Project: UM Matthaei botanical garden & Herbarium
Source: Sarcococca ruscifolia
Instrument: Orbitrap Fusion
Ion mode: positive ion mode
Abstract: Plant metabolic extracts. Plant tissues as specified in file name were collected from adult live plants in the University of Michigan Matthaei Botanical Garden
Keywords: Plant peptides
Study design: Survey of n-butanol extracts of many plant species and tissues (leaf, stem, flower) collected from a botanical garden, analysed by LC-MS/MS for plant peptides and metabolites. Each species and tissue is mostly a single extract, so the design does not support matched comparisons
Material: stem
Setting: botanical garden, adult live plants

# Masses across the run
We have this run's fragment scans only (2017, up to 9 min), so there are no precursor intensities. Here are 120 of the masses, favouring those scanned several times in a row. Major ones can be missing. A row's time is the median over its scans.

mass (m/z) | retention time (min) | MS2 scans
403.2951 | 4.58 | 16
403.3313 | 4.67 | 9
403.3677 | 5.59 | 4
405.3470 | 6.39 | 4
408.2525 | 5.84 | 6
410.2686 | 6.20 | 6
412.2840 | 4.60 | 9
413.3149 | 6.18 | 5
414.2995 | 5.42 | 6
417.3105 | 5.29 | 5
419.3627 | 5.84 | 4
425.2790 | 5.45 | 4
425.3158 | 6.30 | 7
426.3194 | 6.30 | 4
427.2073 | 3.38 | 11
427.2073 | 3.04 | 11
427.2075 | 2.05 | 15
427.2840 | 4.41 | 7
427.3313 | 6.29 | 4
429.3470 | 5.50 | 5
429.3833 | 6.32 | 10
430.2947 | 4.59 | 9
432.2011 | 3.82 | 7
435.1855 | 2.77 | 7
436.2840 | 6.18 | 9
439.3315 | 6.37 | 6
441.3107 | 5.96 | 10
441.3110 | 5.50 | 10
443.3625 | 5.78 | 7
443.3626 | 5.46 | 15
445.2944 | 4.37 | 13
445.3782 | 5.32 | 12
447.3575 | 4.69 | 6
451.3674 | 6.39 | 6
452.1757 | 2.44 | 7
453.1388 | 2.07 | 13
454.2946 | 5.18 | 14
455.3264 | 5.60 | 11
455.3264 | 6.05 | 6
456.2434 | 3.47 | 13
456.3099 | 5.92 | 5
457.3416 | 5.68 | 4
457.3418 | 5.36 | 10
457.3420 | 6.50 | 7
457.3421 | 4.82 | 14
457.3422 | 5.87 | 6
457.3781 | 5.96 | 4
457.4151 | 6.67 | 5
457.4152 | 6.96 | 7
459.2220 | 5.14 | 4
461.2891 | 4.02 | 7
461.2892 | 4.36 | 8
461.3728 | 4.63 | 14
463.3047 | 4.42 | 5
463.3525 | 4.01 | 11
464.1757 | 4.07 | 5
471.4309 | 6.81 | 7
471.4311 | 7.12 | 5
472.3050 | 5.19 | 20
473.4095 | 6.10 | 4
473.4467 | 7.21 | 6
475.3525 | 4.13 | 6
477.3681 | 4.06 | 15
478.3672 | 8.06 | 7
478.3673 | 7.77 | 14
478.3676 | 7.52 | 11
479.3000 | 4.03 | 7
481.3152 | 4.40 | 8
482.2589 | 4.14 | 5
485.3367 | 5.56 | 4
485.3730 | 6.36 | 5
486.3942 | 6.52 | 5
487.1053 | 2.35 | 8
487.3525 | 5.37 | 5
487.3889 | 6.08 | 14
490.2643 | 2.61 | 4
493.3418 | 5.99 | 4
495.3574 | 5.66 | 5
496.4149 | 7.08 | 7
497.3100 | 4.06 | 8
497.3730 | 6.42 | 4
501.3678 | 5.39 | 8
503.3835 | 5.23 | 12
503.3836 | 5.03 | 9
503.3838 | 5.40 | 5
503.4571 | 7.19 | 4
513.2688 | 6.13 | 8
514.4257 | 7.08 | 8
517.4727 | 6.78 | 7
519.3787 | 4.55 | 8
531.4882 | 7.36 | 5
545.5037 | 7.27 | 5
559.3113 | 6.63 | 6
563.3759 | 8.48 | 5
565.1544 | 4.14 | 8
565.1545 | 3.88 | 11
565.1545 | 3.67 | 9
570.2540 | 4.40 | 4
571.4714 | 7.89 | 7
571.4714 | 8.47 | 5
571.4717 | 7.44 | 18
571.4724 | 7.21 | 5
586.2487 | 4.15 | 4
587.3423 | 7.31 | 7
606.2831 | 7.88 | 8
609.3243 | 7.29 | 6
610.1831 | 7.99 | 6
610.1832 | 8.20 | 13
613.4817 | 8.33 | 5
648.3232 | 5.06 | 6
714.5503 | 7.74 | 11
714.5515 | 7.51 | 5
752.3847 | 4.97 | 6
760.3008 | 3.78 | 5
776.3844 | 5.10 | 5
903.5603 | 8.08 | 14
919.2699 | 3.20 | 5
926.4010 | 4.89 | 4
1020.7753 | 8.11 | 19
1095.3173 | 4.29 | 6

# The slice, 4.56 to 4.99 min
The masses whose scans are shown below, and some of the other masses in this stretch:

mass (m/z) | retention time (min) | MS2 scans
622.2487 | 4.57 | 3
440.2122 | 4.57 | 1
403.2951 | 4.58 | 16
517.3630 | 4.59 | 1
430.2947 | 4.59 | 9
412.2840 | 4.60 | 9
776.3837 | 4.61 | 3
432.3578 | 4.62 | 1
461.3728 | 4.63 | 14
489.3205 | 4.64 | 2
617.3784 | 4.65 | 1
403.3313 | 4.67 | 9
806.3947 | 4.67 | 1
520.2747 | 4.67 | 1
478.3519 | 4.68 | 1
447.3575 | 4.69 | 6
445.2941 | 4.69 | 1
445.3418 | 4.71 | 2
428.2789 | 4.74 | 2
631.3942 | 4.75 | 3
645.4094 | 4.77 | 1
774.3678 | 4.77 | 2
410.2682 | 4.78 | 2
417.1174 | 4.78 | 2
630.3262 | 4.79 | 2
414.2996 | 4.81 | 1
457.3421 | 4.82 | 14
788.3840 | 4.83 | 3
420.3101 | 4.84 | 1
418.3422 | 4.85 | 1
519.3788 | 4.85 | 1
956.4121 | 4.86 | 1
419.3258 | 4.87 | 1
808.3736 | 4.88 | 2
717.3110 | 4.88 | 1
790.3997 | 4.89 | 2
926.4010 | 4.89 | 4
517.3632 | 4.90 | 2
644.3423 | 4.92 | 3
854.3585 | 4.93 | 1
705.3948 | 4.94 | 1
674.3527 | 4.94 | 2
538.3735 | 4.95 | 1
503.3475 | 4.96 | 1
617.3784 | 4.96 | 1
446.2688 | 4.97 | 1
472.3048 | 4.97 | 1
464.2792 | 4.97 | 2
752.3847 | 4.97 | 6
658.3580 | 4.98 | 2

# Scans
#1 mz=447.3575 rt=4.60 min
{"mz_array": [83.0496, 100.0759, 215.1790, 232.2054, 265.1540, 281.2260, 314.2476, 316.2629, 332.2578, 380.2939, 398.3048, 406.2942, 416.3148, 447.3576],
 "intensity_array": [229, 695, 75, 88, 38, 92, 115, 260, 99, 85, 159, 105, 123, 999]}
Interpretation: Precursor loses CH5N to 416.3148. Fragment formulas: 398.3048 C26H40NO2+, 316.2629 C21H34NO+, 100.0759 C5H10NO+, 83.0496 C5H7O+. C27H47N2O3+; most likely C27H46N2O3 as [M+H]+. No structure assigned.
Chance of each structure for C27H46N2O3 [M+H]+: CNC(C)C1CCC2C3CCC4C(O)C(NC(=O)C=C(C)C)C(O)CC4(C)C3CCC12C (in silico): 9%; CC=C(C)C(=O)NC1C(O)CC2(C)C(CCC3C4CCC(C(C)NC)C4(C)CCC32)C1O (in silico): 4%; not listed: 87%

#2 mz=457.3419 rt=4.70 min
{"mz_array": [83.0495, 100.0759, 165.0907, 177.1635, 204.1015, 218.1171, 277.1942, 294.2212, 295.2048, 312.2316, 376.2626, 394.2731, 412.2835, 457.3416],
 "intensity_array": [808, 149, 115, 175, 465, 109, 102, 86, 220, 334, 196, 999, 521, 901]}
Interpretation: Assigned product ions: 394.2731 C26H36NO2+, 83.0495 C5H7O+. C28H45N2O3+; most likely C28H44N2O3 as [M+H]+. No structure assigned. Class: Steroids and steroid derivatives.
Chance of each structure for C28H44N2O3 [M+H]+: CC(C)=CC(=O)NC1=CCC2(C)C(CC(O)C3C2CCC2(C)C3CCC2C(C)N(C)C)C1=O: 17%; not listed: 83%

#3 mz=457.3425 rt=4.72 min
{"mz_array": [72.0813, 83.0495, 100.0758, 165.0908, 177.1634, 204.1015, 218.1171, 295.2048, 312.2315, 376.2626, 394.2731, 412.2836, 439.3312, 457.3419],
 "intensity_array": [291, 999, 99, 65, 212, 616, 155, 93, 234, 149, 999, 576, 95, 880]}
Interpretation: Peaks explained: 394.2731 C26H36NO2+, 83.0495 C5H7O+. C28H45N2O3+; most likely C28H44N2O3 as [M+H]+. No structure assigned.
Chance of each structure for C28H44N2O3 [M+H]+: CC(C)=CC(=O)NC1=CCC2(C)C(CC(O)C3C2CCC2(C)C3CCC2C(C)N(C)C)C1=O: 17%; not listed: 83%

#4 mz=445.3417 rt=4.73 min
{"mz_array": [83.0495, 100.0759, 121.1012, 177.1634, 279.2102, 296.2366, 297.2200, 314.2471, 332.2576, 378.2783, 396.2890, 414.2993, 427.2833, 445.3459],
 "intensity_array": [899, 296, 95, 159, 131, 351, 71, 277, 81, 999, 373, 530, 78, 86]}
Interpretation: Precursor loses CH5N to 414.2993. Assigned ions: 414.2993 C26H40NO3+, 396.2890 C26H38NO2+, 378.2783 C26H36NO+, 296.2366 C21H30N+, 100.0759 C5H10NO+, 83.0495 C5H7O+. C27H45N2O3+; most likely C27H44N2O3 as [M+H]+. No structure assigned.

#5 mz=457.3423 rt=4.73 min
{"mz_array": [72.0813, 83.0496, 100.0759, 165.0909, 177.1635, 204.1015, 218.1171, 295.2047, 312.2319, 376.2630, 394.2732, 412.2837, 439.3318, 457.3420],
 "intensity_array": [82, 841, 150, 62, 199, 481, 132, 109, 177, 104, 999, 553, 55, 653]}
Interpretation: Assigned product ions: 412.2837 C26H38NO3+, 394.2732 C26H36NO2+, 312.2319 C21H30NO+, 204.1015 C12H14NO2+, 177.1635 C13H21+, 83.0496 C5H7O+. C28H45N2O3+; most likely C28H44N2O3 as [M+H]+. No structure assigned.
Chance of each structure for C28H44N2O3 [M+H]+: CC(C)=CC(=O)NC1=CCC2(C)C(CC(O)C3C2CCC2(C)C3CCC2C(C)N(C)C)C1=O: 17%; not listed: 83%

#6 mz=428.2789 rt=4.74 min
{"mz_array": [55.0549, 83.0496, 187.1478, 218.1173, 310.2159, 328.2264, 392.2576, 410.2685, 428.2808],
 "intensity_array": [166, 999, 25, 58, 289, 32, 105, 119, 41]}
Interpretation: Assigned product ions: 410.2685 C26H36NO3+, 310.2159 C21H28NO+, 83.0496 C5H7O+, 55.0549 C4H7+. Composition C26H38NO4+; not identified further.

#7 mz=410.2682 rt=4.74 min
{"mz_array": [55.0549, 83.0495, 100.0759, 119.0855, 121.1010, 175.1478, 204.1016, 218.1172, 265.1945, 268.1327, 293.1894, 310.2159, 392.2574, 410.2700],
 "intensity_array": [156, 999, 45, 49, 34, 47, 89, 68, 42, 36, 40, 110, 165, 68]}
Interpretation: Fragments: 392.2574 C26H34NO2+, 83.0495 C5H7O+, 55.0549 C4H7+. Composition C26H36NO3+; not identified further.

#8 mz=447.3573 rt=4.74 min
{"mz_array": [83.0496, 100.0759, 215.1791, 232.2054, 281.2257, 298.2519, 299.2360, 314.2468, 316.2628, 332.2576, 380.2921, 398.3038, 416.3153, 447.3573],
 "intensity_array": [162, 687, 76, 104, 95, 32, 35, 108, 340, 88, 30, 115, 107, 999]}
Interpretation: Precursor loses CH5N to 416.3153. Assigned ions: 416.3153 C26H42NO3+, 316.2628 C21H34NO+, 314.2468 C21H32NO+, 232.2054 C16H26N+, 100.0759 C5H10NO+, 83.0496 C5H7O+. C27H47N2O3+; most likely C27H46N2O3 as [M+H]+. No structure assigned.
Chance of each structure for C27H46N2O3 [M+H]+: CNC(C)C1CCC2C3CCC4C(O)C(NC(=O)C=C(C)C)C(O)CC4(C)C3CCC12C (in silico): 9%; CC=C(C)C(=O)NC1C(O)CC2(C)C(CCC3C4CCC(C(C)NC)C4(C)CCC32)C1O (in silico): 4%; not listed: 87%

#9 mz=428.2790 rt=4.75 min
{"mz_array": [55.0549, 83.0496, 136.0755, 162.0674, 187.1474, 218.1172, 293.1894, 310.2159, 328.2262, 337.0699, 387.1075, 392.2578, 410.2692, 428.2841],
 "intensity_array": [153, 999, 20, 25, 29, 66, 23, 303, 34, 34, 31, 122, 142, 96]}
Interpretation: Assigned ions: 410.2692 C26H36NO3+, 392.2578 C26H34NO2+, 310.2159 C21H28NO+, 218.1172 C13H16NO2+, 83.0496 C5H7O+, 55.0549 C4H7+. Composition C26H38NO4+; not identified further.

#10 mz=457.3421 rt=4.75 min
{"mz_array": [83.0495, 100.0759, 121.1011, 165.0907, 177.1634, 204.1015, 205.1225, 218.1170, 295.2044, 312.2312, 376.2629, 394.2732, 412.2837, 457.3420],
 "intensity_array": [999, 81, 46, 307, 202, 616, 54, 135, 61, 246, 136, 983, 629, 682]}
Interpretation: Peaks explained: 412.2837 C26H38NO3+, 394.2732 C26H36NO2+, 312.2312 C21H30NO+, 204.1015 C12H14NO2+, 165.0907 C10H13O2+, 83.0495 C5H7O+. C28H45N2O3+; most likely C28H44N2O3 as [M+H]+. No structure assigned.
Chance of each structure for C28H44N2O3 [M+H]+: CC(C)=CC(=O)NC1=CCC2(C)C(CC(O)C3C2CCC2(C)C3CCC2C(C)N(C)C)C1=O: 17%; not listed: 83%

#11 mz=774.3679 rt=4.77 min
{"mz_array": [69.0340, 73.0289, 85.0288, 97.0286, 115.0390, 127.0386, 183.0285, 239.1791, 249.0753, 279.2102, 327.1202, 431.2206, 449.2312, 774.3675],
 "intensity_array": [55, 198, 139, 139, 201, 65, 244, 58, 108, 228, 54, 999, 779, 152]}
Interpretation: Fragments with one fitting formula: 127.0386 C6H7O3+, 115.0390 C5H7O3+, 97.0286 C5H5O2+, 85.0288 C4H5O2+. No formula scored well. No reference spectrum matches.

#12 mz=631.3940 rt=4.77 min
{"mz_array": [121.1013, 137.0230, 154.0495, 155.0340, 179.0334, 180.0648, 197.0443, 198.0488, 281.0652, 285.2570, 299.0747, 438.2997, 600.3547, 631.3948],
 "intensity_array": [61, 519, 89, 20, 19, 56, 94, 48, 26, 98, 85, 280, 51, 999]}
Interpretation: Assigned ions: 438.2997 C28H40NO3+, 285.2570 C21H33+, 197.0443 C9H9O5+, 137.0230 C7H5O3+. Ion formula probably C35H55N2O8+.

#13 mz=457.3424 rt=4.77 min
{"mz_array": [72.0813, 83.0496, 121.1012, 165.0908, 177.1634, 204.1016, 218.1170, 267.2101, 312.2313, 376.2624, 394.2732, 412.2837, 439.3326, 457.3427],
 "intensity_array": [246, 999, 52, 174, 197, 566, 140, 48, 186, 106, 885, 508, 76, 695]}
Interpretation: Assigned product ions: 394.2732 C26H36NO2+, 204.1016 C12H14NO2+, 83.0496 C5H7O+. C28H45N2O3+; most likely C28H44N2O3 as [M+H]+. No structure assigned.
Chance of each structure for C28H44N2O3 [M+H]+: CC(C)=CC(=O)NC1=CCC2(C)C(CC(O)C3C2CCC2(C)C3CCC2C(C)N(C)C)C1=O: 17%; not listed: 83%

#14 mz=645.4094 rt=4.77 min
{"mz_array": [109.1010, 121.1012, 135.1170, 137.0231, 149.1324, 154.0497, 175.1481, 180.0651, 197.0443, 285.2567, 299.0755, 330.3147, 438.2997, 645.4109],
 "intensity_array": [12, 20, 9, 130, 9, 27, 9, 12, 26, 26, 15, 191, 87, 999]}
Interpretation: Fragments with one fitting formula: 154.0497 C7H8NO3+, 121.1012 C9H13+, 109.1010 C8H13+. Candidate ion formulas, none certain: C36H57N2O8+, score 0.31. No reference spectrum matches.

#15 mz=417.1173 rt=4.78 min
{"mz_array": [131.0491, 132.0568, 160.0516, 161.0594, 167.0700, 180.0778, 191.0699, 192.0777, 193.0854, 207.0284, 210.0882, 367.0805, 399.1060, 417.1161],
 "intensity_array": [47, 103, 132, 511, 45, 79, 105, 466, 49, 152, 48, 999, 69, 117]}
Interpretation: Fragments: 367.0805 C20H15O7+, 207.0284 C10H7O5+, 193.0854 C11H13O3+, 191.0699 C11H11O3+, 161.0594 C10H9O2+, 131.0491 C9H7O+. [M+H]+ of C21H20O9; a weak lead is Cleomiscosin C, COc1cc(C2Oc3c(OC)cc4ccc(=O)oc4c3OC2CO)cc(OC)c1O or something close to it.
Chance of each structure for C21H20O9 [M+H]+: Cleomiscosin C, COc1cc(C2Oc3c(OC)cc4ccc(=O)oc4c3OC2CO)cc(OC)c1O: 23%; Clemiscosin D, COc1cc(C2Oc3c(c(OC)cc4ccc(=O)oc34)OC2CO)cc(OC)c1O: 10%; Aleuritin, COc1cc(C2Oc3c(OC)cc4oc(=O)ccc4c3OC2CO)cc(OC)c1O: 4%; not listed: 63%

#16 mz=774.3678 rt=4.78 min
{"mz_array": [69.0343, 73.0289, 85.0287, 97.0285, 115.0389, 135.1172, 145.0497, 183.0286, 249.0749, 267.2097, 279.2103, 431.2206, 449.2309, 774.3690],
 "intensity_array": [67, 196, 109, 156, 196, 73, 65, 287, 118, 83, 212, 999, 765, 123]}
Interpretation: Fragments with one fitting formula: 145.0497 C6H9O4+, 115.0389 C5H7O3+, 97.0285 C5H5O2+, 85.0287 C4H5O2+. No formula scored well. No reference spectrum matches.

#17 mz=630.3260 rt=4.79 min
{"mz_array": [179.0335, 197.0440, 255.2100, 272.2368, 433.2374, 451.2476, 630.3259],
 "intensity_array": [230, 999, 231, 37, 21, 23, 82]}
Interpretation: Candidate ion formulas, none certain: C34H48NO10+, score 0.74. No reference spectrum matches.

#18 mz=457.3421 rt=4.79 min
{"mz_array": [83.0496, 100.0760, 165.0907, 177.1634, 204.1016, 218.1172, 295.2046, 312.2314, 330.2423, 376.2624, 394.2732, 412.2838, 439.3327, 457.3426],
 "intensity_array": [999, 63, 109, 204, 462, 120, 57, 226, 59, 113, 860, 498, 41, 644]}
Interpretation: Assigned ions: 412.2838 C26H38NO3+, 394.2732 C26H36NO2+, 204.1016 C12H14NO2+, 83.0496 C5H7O+. C28H45N2O3+; most likely C28H44N2O3 as [M+H]+. No structure assigned.
Chance of each structure for C28H44N2O3 [M+H]+: CC(C)=CC(=O)NC1=CCC2(C)C(CC(O)C3C2CCC2(C)C3CCC2C(C)N(C)C)C1=O: 17%; not listed: 83%

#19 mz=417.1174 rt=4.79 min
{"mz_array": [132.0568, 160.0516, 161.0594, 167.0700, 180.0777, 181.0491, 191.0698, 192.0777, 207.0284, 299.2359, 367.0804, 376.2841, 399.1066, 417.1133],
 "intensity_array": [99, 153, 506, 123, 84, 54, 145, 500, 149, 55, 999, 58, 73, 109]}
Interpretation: [M+H]+ of C21H20O9; a weak lead is Cleomiscosin C, COc1cc(C2Oc3c(OC)cc4ccc(=O)oc4c3OC2CO)cc(OC)c1O or something close to it.
Chance of each structure for C21H20O9 [M+H]+: Cleomiscosin C, COc1cc(C2Oc3c(OC)cc4ccc(=O)oc4c3OC2CO)cc(OC)c1O: 23%; Clemiscosin D, COc1cc(C2Oc3c(c(OC)cc4ccc(=O)oc34)OC2CO)cc(OC)c1O: 10%; Aleuritin, COc1cc(C2Oc3c(OC)cc4oc(=O)ccc4c3OC2CO)cc(OC)c1O: 4%; not listed: 63%

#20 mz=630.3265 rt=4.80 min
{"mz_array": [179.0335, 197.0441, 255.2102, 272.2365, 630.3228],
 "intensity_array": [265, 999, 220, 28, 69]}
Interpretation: Candidate ion formulas, none certain: C34H48NO10+, score 0.80. If C34H48NO10+: fragment formulas: 255.2102 C19H27+, 197.0441 C9H9O5+, 179.0335 C9H7O4+. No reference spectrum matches.

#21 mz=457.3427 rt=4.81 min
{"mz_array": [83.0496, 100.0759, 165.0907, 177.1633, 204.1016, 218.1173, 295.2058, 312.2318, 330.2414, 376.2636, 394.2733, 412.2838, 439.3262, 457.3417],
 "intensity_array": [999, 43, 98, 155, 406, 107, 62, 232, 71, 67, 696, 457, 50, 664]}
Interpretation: Peaks explained: 412.2838 C26H38NO3+, 394.2733 C26H36NO2+, 83.0496 C5H7O+. C28H45N2O3+; most likely C28H44N2O3 as [M+H]+. No structure assigned.
Chance of each structure for C28H44N2O3 [M+H]+: CC(C)=CC(=O)NC1=CCC2(C)C(CC(O)C3C2CCC2(C)C3CCC2C(C)N(C)C)C1=O: 17%; not listed: 83%

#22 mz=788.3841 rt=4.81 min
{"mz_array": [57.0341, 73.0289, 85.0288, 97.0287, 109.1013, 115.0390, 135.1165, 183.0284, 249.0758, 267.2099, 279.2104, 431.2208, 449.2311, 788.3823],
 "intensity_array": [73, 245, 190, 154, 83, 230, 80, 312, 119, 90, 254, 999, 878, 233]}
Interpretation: Fragments with one fitting formula: 135.1165 C10H15+, 115.0390 C5H7O3+, 109.1013 C8H13+, 97.0287 C5H5O2+, 85.0288 C4H5O2+. No formula scored well. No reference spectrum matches.

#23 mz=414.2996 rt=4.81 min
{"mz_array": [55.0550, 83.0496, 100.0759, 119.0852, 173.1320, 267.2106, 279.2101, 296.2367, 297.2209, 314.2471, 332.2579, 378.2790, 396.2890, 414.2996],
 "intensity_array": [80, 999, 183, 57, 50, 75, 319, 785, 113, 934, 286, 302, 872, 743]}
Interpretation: Assigned ions: 396.2890 C26H38NO2+, 378.2790 C26H36NO+, 314.2471 C21H32NO+, 296.2367 C21H30N+, 279.2101 C21H27+, 83.0496 C5H7O+. Composition C26H40NO3+; not identified further. Class: Steroids and steroid derivatives. May be an in-source fragment.

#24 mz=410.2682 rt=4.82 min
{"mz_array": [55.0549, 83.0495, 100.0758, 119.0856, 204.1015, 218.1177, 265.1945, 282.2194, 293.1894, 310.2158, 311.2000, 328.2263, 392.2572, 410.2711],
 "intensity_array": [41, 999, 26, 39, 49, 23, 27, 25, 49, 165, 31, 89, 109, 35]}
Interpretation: Assigned product ions: 310.2158 C21H28NO+, 83.0495 C5H7O+. Composition C26H36NO3+; not identified further.

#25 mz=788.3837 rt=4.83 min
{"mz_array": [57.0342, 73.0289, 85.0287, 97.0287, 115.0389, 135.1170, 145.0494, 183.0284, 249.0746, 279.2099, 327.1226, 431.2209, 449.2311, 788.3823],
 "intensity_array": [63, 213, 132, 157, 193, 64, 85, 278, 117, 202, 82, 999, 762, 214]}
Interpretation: Fragments with one fitting formula: 145.0494 C6H9O4+, 135.1170 C10H15+, 115.0389 C5H7O3+, 97.0287 C5H5O2+, 85.0287 C4H5O2+. No formula scored well. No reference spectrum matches.

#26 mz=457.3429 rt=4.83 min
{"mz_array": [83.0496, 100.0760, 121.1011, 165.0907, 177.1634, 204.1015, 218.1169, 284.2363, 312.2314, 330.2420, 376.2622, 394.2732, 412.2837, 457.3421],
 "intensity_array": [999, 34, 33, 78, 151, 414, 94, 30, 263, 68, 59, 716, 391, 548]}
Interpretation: Fragment formulas: 412.2837 C26H38NO3+, 394.2732 C26H36NO2+, 204.1015 C12H14NO2+, 83.0496 C5H7O+. C28H45N2O3+; most likely C28H44N2O3 as [M+H]+. No structure assigned. Class: Steroids and steroid derivatives.
Chance of each structure for C28H44N2O3 [M+H]+: CC(C)=CC(=O)NC1=CCC2(C)C(CC(O)C3C2CCC2(C)C3CCC2C(C)N(C)C)C1=O: 17%; not listed: 83%

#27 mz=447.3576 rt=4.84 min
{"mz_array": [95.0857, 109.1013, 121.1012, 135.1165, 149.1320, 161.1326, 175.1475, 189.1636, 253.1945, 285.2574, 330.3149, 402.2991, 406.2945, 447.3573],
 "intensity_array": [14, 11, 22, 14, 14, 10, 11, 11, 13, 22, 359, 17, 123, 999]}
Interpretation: Fragment formulas: 330.3149 C23H40N+, 285.2574 C21H33+, 121.1012 C9H13+. Ion formula probably C27H47N2O3+.

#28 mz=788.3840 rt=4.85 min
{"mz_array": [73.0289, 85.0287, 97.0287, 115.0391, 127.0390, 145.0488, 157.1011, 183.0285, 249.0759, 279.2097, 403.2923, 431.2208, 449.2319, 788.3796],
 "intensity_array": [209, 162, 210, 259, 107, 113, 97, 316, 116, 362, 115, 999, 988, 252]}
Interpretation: Fragments with one fitting formula: 157.1011 C12H13+, 127.0390 C6H7O3+, 115.0391 C5H7O3+, 97.0287 C5H5O2+, 85.0287 C4H5O2+. No formula scored well. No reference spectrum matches.

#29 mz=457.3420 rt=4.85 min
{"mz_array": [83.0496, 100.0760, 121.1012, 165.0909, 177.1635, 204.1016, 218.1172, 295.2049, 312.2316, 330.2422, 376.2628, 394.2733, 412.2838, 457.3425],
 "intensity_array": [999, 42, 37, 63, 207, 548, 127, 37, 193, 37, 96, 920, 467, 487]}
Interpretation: Peaks explained: 394.2733 C26H36NO2+, 83.0496 C5H7O+. C28H45N2O3+; most likely C28H44N2O3 as [M+H]+. No structure assigned. Class: Steroids and steroid derivatives.
Chance of each structure for C28H44N2O3 [M+H]+: CC(C)=CC(=O)NC1=CCC2(C)C(CC(O)C3C2CCC2(C)C3CCC2C(C)N(C)C)C1=O: 17%; not listed: 83%

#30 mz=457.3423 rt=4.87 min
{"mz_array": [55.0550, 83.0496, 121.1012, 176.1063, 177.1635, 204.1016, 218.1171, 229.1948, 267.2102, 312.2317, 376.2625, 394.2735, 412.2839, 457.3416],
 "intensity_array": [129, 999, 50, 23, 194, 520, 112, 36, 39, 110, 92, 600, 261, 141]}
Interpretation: C28H45N2O3+; most likely C28H44N2O3 as [M+H]+. No structure assigned.
Chance of each structure for C28H44N2O3 [M+H]+: CC(C)=CC(=O)NC1=CCC2(C)C(CC(O)C3C2CCC2(C)C3CCC2C(C)N(C)C)C1=O: 17%; not listed: 83%

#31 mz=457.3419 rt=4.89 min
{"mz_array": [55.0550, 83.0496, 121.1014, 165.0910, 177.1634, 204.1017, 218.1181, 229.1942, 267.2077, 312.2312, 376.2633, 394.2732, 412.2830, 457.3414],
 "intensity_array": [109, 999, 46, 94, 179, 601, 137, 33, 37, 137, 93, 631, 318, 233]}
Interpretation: Assigned product ions: 394.2732 C26H36NO2+, 83.0496 C5H7O+. C28H45N2O3+; most likely C28H44N2O3 as [M+H]+. No structure assigned. Class: Steroids and steroid derivatives.
Chance of each structure for C28H44N2O3 [M+H]+: CC(C)=CC(=O)NC1=CCC2(C)C(CC(O)C3C2CCC2(C)C3CCC2C(C)N(C)C)C1=O: 17%; not listed: 83%

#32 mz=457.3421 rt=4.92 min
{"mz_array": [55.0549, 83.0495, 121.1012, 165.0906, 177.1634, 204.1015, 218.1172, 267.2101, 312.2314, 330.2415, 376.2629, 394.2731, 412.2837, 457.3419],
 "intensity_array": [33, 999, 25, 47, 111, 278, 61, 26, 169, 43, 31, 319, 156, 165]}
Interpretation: Fragment formulas: 394.2731 C26H36NO2+, 83.0495 C5H7O+. C28H45N2O3+; most likely C28H44N2O3 as [M+H]+. No structure assigned. Class: Steroids and steroid derivatives.
Chance of each structure for C28H44N2O3 [M+H]+: CC(C)=CC(=O)NC1=CCC2(C)C(CC(O)C3C2CCC2(C)C3CCC2C(C)N(C)C)C1=O: 17%; not listed: 83%

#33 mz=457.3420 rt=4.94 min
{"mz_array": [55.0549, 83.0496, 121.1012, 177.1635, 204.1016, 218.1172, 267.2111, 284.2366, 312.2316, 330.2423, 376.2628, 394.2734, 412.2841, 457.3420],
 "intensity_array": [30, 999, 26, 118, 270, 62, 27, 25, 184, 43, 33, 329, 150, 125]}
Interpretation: Fragment formulas: 394.2734 C26H36NO2+, 312.2316 C21H30NO+, 204.1016 C12H14NO2+, 83.0496 C5H7O+. C28H45N2O3+; most likely C28H44N2O3 as [M+H]+. No structure assigned.
Chance of each structure for C28H44N2O3 [M+H]+: CC(C)=CC(=O)NC1=CCC2(C)C(CC(O)C3C2CCC2(C)C3CCC2C(C)N(C)C)C1=O: 17%; not listed: 83%

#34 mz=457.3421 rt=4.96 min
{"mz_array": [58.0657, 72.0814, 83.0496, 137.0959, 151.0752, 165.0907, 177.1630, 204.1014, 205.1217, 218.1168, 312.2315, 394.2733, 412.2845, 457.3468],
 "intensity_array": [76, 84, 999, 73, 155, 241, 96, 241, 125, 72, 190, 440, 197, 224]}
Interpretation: Assigned ions: 394.2733 C26H36NO2+, 165.0907 C10H13O2+, 83.0496 C5H7O+. C28H45N2O3+; most likely C28H44N2O3 as [M+H]+. No structure assigned.
Chance of each structure for C28H44N2O3 [M+H]+: CC(C)=CC(=O)NC1=CCC2(C)C(CC(O)C3C2CCC2(C)C3CCC2C(C)N(C)C)C1=O: 16%; not listed: 84%

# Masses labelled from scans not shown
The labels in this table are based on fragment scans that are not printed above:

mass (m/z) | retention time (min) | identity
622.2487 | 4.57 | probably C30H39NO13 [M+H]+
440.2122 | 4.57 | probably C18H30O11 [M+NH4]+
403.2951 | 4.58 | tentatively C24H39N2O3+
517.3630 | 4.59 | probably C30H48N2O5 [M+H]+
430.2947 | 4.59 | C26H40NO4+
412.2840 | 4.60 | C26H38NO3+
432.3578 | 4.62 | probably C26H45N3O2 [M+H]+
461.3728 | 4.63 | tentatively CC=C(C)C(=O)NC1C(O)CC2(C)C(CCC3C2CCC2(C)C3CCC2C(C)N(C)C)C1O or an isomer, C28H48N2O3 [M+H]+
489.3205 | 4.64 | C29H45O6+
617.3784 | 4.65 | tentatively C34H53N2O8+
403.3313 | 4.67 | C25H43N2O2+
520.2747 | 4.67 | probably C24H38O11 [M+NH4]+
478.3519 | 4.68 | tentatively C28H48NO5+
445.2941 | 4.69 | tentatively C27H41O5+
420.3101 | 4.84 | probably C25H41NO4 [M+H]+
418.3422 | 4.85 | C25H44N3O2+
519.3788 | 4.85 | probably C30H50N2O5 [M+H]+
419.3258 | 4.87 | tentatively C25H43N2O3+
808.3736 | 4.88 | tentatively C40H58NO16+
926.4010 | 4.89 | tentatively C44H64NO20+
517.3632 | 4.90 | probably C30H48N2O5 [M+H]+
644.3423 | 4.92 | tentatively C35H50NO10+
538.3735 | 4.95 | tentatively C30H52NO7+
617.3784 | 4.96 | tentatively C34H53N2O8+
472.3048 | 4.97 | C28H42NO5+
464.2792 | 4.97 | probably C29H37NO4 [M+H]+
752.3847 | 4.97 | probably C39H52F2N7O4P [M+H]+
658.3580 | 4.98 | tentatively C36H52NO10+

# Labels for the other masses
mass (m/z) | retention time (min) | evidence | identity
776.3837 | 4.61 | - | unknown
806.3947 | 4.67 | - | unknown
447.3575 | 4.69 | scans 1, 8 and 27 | probably C27H46N2O3 [M+H]+
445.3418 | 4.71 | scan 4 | probably C27H44N2O3 [M+H]+
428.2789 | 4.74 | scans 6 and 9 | C26H38NO4+
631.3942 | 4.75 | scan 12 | tentatively C35H55N2O8+
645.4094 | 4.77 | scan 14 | unknown
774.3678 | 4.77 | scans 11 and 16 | unknown
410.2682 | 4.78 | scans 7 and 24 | C26H36NO3+
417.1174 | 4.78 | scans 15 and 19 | tentatively Cleomiscosin C or an isomer, C21H20O9 [M+H]+
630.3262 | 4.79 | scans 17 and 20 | unknown
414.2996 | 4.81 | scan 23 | C26H40NO3+
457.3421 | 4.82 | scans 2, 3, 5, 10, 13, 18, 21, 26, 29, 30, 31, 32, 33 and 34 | probably C28H44N2O3 [M+H]+
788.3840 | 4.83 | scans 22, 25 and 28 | unknown
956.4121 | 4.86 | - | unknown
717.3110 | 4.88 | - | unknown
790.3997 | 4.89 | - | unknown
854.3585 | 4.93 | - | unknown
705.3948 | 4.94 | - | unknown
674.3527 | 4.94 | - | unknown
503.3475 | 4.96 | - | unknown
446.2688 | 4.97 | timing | probably [M+H-H2O]+ of the molecule that gives 464.2792 (C29H37NO4)

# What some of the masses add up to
- At 4.97 min, 2 masses probably come from one molecule, C29H37NO4: 464.2792 [M+H]+ and 446.2688 [M+H-H2O]+.